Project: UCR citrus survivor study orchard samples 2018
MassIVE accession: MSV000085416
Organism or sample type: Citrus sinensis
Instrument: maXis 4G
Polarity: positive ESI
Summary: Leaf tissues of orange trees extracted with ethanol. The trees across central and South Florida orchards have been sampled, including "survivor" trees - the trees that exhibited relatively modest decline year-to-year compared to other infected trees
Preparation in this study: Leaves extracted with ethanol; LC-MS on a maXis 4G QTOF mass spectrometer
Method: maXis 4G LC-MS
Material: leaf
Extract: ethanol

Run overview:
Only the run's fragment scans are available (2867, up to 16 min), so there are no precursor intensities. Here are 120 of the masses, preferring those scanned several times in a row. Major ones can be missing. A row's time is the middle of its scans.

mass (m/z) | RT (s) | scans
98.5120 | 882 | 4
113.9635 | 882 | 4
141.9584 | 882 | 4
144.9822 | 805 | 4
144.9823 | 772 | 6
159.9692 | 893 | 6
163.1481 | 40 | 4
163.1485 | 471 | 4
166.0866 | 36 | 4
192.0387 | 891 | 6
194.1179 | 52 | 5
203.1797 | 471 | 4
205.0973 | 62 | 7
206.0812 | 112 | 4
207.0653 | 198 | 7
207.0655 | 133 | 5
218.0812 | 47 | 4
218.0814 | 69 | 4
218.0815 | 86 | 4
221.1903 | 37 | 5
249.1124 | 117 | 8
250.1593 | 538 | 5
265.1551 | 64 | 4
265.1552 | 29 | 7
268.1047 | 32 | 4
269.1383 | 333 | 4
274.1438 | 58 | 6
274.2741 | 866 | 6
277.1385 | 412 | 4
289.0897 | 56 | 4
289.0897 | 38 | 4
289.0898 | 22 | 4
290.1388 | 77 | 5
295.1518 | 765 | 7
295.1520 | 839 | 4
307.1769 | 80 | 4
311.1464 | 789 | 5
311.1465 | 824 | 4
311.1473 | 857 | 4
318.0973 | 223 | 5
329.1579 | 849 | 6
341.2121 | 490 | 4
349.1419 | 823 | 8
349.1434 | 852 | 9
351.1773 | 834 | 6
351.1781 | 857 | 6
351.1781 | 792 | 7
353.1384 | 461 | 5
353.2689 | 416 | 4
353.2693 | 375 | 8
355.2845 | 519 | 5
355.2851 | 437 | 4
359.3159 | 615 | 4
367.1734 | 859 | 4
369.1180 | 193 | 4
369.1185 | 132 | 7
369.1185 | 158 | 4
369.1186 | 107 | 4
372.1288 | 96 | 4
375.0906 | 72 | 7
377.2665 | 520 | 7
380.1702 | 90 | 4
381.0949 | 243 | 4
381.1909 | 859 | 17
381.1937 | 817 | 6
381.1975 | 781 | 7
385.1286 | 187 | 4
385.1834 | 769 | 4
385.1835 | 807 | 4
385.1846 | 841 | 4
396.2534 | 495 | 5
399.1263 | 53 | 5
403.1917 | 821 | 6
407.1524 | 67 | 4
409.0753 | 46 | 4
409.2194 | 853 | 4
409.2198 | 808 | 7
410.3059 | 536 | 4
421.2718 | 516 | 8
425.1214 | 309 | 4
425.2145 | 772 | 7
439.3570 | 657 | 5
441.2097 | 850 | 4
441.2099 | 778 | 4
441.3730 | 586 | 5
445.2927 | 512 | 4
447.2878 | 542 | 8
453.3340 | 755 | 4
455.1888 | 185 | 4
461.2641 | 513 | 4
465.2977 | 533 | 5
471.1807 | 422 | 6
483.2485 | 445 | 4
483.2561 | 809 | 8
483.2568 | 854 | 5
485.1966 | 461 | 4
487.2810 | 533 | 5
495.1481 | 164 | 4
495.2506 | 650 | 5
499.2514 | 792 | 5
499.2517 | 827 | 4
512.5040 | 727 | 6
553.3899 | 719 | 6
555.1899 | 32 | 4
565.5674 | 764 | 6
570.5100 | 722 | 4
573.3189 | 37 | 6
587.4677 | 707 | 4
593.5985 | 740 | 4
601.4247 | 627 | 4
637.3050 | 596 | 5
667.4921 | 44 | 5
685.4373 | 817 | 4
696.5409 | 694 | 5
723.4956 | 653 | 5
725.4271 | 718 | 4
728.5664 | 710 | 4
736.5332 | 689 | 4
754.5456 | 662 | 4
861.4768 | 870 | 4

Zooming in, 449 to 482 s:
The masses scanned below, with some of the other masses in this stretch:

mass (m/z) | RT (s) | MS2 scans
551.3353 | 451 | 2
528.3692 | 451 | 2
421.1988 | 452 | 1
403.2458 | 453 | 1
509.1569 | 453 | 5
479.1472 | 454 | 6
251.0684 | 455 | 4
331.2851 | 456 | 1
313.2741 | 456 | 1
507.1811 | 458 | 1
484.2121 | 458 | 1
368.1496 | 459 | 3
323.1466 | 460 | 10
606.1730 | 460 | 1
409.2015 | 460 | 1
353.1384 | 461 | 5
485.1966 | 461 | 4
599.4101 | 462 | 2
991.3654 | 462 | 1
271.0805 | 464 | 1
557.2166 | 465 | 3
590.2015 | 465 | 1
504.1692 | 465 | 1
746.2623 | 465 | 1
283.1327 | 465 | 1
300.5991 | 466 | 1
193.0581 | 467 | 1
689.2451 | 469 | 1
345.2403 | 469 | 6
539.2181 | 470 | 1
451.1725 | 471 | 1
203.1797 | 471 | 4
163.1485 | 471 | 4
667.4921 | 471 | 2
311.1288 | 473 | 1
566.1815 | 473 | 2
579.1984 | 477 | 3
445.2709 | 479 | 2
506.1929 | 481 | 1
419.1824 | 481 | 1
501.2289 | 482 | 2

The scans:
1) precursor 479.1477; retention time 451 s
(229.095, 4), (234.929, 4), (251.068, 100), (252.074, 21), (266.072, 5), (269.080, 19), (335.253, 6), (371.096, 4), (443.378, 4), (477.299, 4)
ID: The ion is C28H24NaO6+. A better scan would help confirm this. Confidence 0.93.
Peaks:
- 251.068 = C14H12NaO3+
- 269.080 = C16H13O4+

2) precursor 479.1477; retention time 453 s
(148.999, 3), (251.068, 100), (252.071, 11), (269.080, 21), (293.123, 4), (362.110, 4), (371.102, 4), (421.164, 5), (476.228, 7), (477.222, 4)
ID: The ion is C28H24NaO6+. A better scan would help confirm this. Confidence 0.93.
Peaks:
- 251.068 = C14H12NaO3+
- 269.080 = C16H13O4+

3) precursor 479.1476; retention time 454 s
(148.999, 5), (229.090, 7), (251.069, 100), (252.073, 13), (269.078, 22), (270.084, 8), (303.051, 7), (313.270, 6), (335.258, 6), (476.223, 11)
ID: The ion is C28H24NaO6+. A better scan would help confirm this. Confidence 0.93.
Peaks:
- 251.069 = C14H12NaO3+
- 269.078 = C14H14NaO4+

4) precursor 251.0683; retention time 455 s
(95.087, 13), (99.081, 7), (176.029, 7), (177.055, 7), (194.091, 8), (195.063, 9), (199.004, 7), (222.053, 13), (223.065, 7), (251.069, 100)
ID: Ion formula probably C14H12NaO3+.

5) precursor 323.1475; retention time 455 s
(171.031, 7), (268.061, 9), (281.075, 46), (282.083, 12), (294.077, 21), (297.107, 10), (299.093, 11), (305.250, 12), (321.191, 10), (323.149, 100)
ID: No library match. Formula: undetermined.

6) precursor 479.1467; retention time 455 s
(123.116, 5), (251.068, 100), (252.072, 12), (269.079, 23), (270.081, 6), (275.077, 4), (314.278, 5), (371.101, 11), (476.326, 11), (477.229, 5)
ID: Ion formula probably C28H24NaO6+. A better scan would help confirm this. Confidence 0.90.
Peaks:
- 123.116 = C9H15+
- 251.068 = C14H12NaO3+
- 269.079 = C14H14NaO4+

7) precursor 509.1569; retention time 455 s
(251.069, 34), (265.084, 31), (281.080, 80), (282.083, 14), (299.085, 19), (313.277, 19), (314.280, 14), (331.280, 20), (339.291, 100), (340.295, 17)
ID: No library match. Formula: undetermined.

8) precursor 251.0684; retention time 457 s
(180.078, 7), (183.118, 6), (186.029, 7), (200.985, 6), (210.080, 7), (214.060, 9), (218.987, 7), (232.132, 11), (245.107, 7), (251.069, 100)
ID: The ion is C14H12NaO3+. Another ion of the same compound would help confirm this.

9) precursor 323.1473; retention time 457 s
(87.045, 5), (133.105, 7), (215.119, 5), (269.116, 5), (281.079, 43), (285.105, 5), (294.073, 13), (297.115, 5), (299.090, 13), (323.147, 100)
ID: Ion formula probably C15H24NaO6+. The call may need more than this one scan.

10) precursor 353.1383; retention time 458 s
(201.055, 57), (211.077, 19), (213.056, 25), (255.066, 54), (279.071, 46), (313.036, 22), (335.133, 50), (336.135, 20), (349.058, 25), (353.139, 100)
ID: Ion formula probably C21H21O5+. Possibly formed in the source.

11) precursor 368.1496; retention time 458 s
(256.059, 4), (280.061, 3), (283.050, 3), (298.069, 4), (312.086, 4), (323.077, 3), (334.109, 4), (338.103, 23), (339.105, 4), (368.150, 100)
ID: C21H22NO5+; most likely C21H21NO5 as [M+H]+. No structure assigned. A better scan would help confirm this. Confidence 0.77.
Peaks:
- 280.061 = C16H10NO4+ loss of C5H12O
- 312.086 = C17H14NO5+ loss of C4H8
- 334.109 = C20H16NO4+
- 338.103 = C19H16NO5+ loss of C2H6
- 368.150 = C21H22NO5+ (precursor)

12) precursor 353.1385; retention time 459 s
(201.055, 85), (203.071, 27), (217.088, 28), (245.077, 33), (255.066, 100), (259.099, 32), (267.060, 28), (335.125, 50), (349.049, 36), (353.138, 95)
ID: Ion formula probably C21H21O5+. Possibly formed in the source.

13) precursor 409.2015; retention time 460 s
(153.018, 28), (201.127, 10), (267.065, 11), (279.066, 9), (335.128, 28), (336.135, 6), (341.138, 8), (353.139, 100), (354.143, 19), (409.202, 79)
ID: Tentatively Abyssinone V, CC(C)=CCc1cc(C2CC(=O)c3c(O)cc(O)cc3O2)cc(CC=C(C)C)c1O or a related isomer (C25H28O5, [M+H]+). Confidence 0.51. Class: Flavonoids.
Candidates for C25H28O5 [M+H]+, with the chance of each:
- Abyssinone V, CC(C)=CCc1cc(C2CC(=O)c3c(O)cc(O)cc3O2)cc(CC=C(C)C)c1O (36%)
- CC(C)=CCc1cc(C2CC(=O)c3c(O)cc(O)cc3O2)cc2c1OC(C)(C)CC2 (5%)
- other (59%)
Peaks:
- 153.018 = C7H5O4+
- 201.127 = C14H17O+
- 267.065 = C16H11O4+ loss of C9H18O
- 279.066 = C17H11O4+ loss of C8H18O
- 335.128 = C21H19O4+ loss of C4H10O
- 341.138 = C20H21O5+ loss of C5H8
- 353.139 = C21H21O5+ loss of C4H8
- 409.202 = C25H29O5+ (precursor)

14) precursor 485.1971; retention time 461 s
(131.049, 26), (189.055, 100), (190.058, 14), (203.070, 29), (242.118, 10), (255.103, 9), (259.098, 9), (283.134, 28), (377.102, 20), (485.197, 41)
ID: C30H29O6+; most likely C30H28O6 as [M+H]+. No structure assigned. Confidence 0.73. Class: Coumarins and derivatives.
Candidates for C30H28O6 [M+H]+, with the chance of each:
- Thamnosin, COc1cc2oc(=O)ccc2cc1C=CC1(C)CCC(C)=CC1c1cc2ccc(=O)oc2cc1OC (7%)
- C=C(C)C1C(c2c(OC)ccc3ccc(=O)oc23)C=C(C)CC1c1c(OC)ccc2ccc(=O)oc12 (4%)
- COc1ccc2ccc(=O)oc2c1C=CC1(C)CCC(C)=CC1c1c(OC)ccc2ccc(=O)oc12 (4%)
- other (85%)
Peaks:
- 131.049 = C9H7O+
- 189.055 = C11H9O3+
- 203.070 = C12H11O3+
- 377.102 = C22H17O6+ loss of C8H12
- 485.197 = C30H29O6+ (precursor)

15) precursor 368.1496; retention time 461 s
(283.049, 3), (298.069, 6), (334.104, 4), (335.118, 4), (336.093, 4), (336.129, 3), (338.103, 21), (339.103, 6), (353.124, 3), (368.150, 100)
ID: C21H22NO5+; most likely C21H21NO5 as [M+H]+. No structure assigned.

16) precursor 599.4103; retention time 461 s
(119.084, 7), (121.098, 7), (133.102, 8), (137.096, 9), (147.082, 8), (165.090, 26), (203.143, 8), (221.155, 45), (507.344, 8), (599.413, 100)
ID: Ion formula probably C40H55O4+. A better scan would help confirm this.

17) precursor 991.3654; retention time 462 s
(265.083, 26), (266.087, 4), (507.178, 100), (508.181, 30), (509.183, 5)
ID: Elutes with scan 14, and together they fit one molecule, C30H28O6, as [M+H]+ there and [2M+Na]+ here. The ion is then C60H56NaO12+.
Peaks:
- 265.083 = C15H14NaO3+

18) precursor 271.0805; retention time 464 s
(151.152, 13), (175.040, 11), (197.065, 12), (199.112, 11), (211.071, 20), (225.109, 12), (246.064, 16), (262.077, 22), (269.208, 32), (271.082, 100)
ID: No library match. Formula: undetermined.

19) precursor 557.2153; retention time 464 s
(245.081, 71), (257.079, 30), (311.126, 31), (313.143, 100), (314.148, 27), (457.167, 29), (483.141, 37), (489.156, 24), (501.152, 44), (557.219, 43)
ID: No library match. Formula: undetermined. Losses from the precursor: C4H8 to 501.152.

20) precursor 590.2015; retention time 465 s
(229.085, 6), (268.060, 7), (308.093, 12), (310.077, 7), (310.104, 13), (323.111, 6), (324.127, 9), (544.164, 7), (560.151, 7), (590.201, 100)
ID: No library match. Formula: undetermined.

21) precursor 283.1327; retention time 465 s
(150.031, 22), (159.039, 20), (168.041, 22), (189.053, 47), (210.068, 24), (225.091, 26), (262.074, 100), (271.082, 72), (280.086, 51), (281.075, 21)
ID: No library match. Formula: undetermined.

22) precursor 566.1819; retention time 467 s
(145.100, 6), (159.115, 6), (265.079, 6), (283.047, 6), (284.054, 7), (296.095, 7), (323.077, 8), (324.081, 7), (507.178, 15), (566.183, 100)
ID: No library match. Formula: undetermined.

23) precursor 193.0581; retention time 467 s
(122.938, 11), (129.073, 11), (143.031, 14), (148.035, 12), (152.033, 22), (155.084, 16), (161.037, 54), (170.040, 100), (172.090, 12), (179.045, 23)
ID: Probably not a sample metabolite as such: calcium adduct ion, CaC6H17O2S+. Confidence 0.60.

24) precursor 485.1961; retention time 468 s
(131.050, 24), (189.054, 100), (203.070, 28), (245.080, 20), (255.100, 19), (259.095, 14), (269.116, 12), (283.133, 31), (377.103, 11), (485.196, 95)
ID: C30H29O6+; most likely C30H28O6 as [M+H]+. No structure assigned. Confidence 0.72. Class: Coumarins and derivatives.
Candidates for C30H28O6 [M+H]+, with the chance of each:
- Thamnosin, COc1cc2oc(=O)ccc2cc1C=CC1(C)CCC(C)=CC1c1cc2ccc(=O)oc2cc1OC (7%)
- C=C(C)C1C(c2c(OC)ccc3ccc(=O)oc23)C=C(C)CC1c1c(OC)ccc2ccc(=O)oc12 (4%)
- COc1ccc2ccc(=O)oc2c1C=CC1(C)CCC(C)=CC1c1c(OC)ccc2ccc(=O)oc12 (4%)
- other (85%)
Peaks:
- 131.050 = C9H7O+
- 189.054 = C11H9O3+
- 203.070 = C12H11O3+
- 245.080 = C14H13O4+
- 269.116 = C17H17O3+
- 283.133 = C18H19O3+
- 377.103 = C22H17O6+ loss of C8H12
- 485.196 = C30H29O6+ (precursor)

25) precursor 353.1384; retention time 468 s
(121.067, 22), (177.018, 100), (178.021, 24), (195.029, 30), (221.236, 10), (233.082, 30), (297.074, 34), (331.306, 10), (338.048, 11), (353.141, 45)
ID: The ion is C21H21O5+. Confidence 0.98.
Peaks:
- 177.018 = C9H5O4+ loss of C12H16O
- 195.029 = C9H7O5+ loss of C12H14
- 233.082 = C13H13O4+ loss of C8H8O
- 353.141 = C21H21O5+ (precursor)

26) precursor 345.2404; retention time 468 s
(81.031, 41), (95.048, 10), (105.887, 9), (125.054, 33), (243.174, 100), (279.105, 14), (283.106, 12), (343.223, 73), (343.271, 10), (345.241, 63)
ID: Ion formula probably C20H34NaO3+.

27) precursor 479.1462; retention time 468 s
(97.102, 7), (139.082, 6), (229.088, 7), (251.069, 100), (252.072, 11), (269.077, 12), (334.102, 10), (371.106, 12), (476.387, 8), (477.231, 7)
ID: Ion formula probably C28H24NaO6+. A better scan would help confirm this. Confidence 0.70.
Peaks:
- 97.102 = C7H13+
- 251.069 = C16H11O3+
- 371.106 = C27H15O2+

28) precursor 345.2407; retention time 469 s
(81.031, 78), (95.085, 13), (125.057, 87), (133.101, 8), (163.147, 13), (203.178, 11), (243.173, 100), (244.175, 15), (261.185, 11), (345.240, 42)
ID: C20H34NaO3+; most likely C20H34O3 as [M+Na]+. No structure assigned. Confidence 0.82.
Candidates for C20H34O3 [M+Na]+, with the chance of each:
- CC(C)CC(=O)OC1CC2(C)OC(C)(C)C1CC1C(C)CCC12 (11%)
- CC1=CCC2(C)CCC(O)(C(C)C)C2C(OC(=O)CC(C)C)C1 (5%)
- CCC(C)C(=O)OC(C)(C)C12CC3CC(C1)C(C(C)(C)O)(C3)C2 (4%)
- other (80%)
Peaks:
- 81.031 = C3H6NaO+
- 95.085 = C7H11+
- 125.057 = C5H10NaO2+
- 133.101 = C10H13+
- 163.147 = C12H19+ loss of C8H15NaO3
- 243.173 = C17H23O+
- 261.185 = C17H25O2+
- 345.240 = C20H34NaO3+ (precursor)

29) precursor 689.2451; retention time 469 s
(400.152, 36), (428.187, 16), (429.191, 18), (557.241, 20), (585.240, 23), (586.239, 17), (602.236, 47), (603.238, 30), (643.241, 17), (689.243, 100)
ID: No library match. Formula: undetermined. Losses from the precursor: CH2O2 to 643.241.

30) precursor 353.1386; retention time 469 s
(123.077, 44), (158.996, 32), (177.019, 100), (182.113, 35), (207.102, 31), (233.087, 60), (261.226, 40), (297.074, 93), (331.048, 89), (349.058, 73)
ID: Ion formula probably C21H21O5+. Some main peaks are unassigned, so the spectrum may be mixed.

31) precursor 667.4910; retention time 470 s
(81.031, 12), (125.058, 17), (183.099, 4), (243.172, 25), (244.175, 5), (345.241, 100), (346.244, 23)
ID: Ion formula probably C40H68NaO6+. Confidence 0.57.
Peaks:
- 81.031 = C3H6NaO+
- 125.058 = C5H10NaO2+
- 243.172 = C15H24NaO+
- 345.241 = C20H34NaO3+

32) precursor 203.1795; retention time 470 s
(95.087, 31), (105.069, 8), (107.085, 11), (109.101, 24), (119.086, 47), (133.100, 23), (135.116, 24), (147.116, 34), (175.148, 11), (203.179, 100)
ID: The ion is C15H23+. A better scan would help confirm this. Confidence 0.97.
Peaks:
- 107.085 = C8H11+ loss of C7H12
- 109.101 = C8H13+ loss of C7H10
- 119.086 = C9H11+ loss of C6H12
- 133.100 = C10H13+ loss of C5H10
- 135.116 = C10H15+ loss of C5H8
- 147.116 = C11H15+ loss of C4H8
- 175.148 = C13H19+ loss of C2H4
- 203.179 = C15H23+ (precursor)

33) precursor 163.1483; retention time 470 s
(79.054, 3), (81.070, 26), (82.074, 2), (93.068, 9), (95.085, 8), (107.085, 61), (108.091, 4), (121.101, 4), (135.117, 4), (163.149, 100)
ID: The ion is C12H19+. Confidence 1.00.
Peaks:
- 79.054 = C6H7+ loss of C6H12
- 81.070 = C6H9+ loss of C6H10
- 95.085 = C7H11+ loss of C5H8
- 107.085 = C8H11+ loss of C4H8
- 121.101 = C9H13+ loss of C3H6
- 135.117 = C10H15+ loss of C2H4
- 163.149 = C12H19+ (precursor)

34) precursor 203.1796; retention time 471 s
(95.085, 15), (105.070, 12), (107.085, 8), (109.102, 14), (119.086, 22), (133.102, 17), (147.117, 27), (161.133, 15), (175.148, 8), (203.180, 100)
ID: The ion is C15H23+. Confidence 1.00.
Peaks:
- 95.085 = C7H11+ loss of C8H12
- 105.070 = C8H9+ loss of C7H14
- 107.085 = C8H11+ loss of C7H12
- 109.102 = C8H13+ loss of C7H10
- 119.086 = C9H11+ loss of C6H12
- 133.102 = C10H13+ loss of C5H10
- 147.117 = C11H15+ loss of C4H8
- 161.133 = C12H17+ loss of C3H6
- 175.148 = C13H19+ loss of C2H4
- 203.180 = C15H23+ (precursor)

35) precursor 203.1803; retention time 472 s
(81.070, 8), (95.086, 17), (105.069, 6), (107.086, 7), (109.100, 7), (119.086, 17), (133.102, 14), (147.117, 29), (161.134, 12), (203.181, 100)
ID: The ion is C15H23+. Confidence 1.00.
Peaks:
- 81.070 = C6H9+ loss of C9H14
- 95.086 = C7H11+ loss of C8H12
- 105.069 = C8H9+ loss of C7H14
- 107.086 = C8H11+ loss of C7H12
- 109.100 = C8H13+ loss of C7H10
- 119.086 = C9H11+ loss of C6H12
- 147.117 = C11H15+ loss of C4H8
- 203.181 = C15H23+ (precursor)

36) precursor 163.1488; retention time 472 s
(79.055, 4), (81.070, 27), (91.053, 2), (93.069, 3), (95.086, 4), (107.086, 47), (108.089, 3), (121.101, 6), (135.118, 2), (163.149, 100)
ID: The ion is C12H19+. Confidence 1.00.
Peaks:
- 79.055 = C6H7+ loss of C6H12
- 81.070 = C6H9+ loss of C6H10
- 91.053 = C7H7+ loss of C5H12
- 93.069 = C7H9+ loss of C5H10
- 95.086 = C7H11+ loss of C5H8
- 107.086 = C8H11+ loss of C4H8
- 121.101 = C9H13+ loss of C3H6
- 163.149 = C12H19+ (precursor)

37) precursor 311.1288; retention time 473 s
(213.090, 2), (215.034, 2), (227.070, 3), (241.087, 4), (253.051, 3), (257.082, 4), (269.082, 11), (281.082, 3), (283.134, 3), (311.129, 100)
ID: Ion formula probably C19H19O4+. A better scan would help confirm this.

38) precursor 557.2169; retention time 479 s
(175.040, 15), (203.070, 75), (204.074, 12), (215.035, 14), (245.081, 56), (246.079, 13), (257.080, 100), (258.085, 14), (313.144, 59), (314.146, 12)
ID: C33H33O8+; most likely C33H32O8 as [M+H]+. No structure assigned. Confidence 0.96. Class: Coumarins and derivatives.
Candidates for C33H32O8 [M+H]+, with the chance of each:
- C=CC(C)(C)c1c2c(c(OC3c4c(ccc5ccc(=O)oc45)OC(C)(C)C3O)c3ccc(=O)oc13)C=CC(C)(C)O2 (18%)
- other (82%)
Peaks:
- 203.070 = C12H11O3+
- 215.035 = C12H7O4+
- 245.081 = C14H13O4+
- 257.080 = C15H13O4+
- 313.144 = C19H21O4+

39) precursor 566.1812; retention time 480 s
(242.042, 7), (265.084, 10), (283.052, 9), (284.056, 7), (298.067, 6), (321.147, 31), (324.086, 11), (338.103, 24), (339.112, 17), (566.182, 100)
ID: C33H28NO8+; most likely C33H27NO8 as [M+H]+. No structure assigned. A better scan would help confirm this. Confidence 0.90.
Peaks:
- 242.042 = C10H10O7+•
- 284.056 = C15H10NO5+
- 298.067 = C13H14O8+•
- 321.147 = C21H21O3+
- 324.086 = C18H14NO5+
- 338.103 = C19H16NO5+
- 566.182 = C33H28NO8+ (precursor)

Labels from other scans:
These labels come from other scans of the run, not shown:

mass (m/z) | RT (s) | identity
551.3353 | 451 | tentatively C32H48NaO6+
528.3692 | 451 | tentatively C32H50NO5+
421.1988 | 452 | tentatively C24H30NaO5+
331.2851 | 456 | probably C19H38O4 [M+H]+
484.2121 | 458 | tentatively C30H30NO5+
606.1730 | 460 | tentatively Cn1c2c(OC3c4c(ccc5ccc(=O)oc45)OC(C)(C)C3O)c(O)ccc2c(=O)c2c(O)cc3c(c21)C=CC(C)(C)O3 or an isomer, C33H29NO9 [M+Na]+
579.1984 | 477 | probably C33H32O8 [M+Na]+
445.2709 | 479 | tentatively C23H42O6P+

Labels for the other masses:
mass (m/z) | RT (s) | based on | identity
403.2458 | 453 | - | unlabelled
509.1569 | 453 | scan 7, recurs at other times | unlabelled (perhaps background, or a peak's tail)
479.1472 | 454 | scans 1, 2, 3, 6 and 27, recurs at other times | probably C28H24NaO6+ (perhaps background, or a peak's tail)
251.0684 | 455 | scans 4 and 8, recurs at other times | tentatively C14H12NaO3+ (perhaps background, or a peak's tail)
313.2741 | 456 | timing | probably [M+H-H2O]+ of the molecule that gives 331.2851 (C19H38O4)
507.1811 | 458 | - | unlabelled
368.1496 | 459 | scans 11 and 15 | probably C21H21NO5 [M+H]+
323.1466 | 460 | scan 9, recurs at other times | tentatively C15H24NaO6+ (perhaps background, or a peak's tail)
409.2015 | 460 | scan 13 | tentatively Abyssinone V or an isomer, C25H28O5 [M+H]+
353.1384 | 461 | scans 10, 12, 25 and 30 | tentatively C21H21O5+
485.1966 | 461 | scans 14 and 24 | probably C30H28O6 [M+H]+
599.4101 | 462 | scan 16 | tentatively C40H55O4+
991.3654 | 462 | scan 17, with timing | probably [2M+Na]+ of the molecule that gives 485.1966 (C30H28O6)
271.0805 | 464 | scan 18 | unlabelled
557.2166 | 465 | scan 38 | probably C33H32O8 [M+H]+
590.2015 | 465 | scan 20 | unlabelled
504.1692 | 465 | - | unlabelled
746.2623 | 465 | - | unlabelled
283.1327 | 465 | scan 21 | unlabelled
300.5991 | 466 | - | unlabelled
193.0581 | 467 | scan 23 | probably a calcium adduct ion
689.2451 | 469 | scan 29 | unlabelled
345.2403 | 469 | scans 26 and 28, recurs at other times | probably C20H34O3 [M+Na]+ (perhaps background, or a peak's tail)
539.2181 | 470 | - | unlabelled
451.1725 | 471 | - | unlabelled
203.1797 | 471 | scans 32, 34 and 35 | probably C15H23+
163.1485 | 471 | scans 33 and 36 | C12H19+
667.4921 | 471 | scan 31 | tentatively C40H68NaO6+
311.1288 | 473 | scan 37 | tentatively C19H19O4+
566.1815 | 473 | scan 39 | probably C33H27NO8 [M+H]+
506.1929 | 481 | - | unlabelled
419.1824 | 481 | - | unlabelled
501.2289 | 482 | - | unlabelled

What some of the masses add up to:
- At 456 s, 2 masses probably come from one molecule, C19H38O4: 331.2851 [M+H]+ and 313.2741 [M+H-H2O]+.
- At 461 s, 2 masses probably come from one molecule, C30H28O6: 485.1966 [M+H]+ and 991.3654 [2M+Na]+.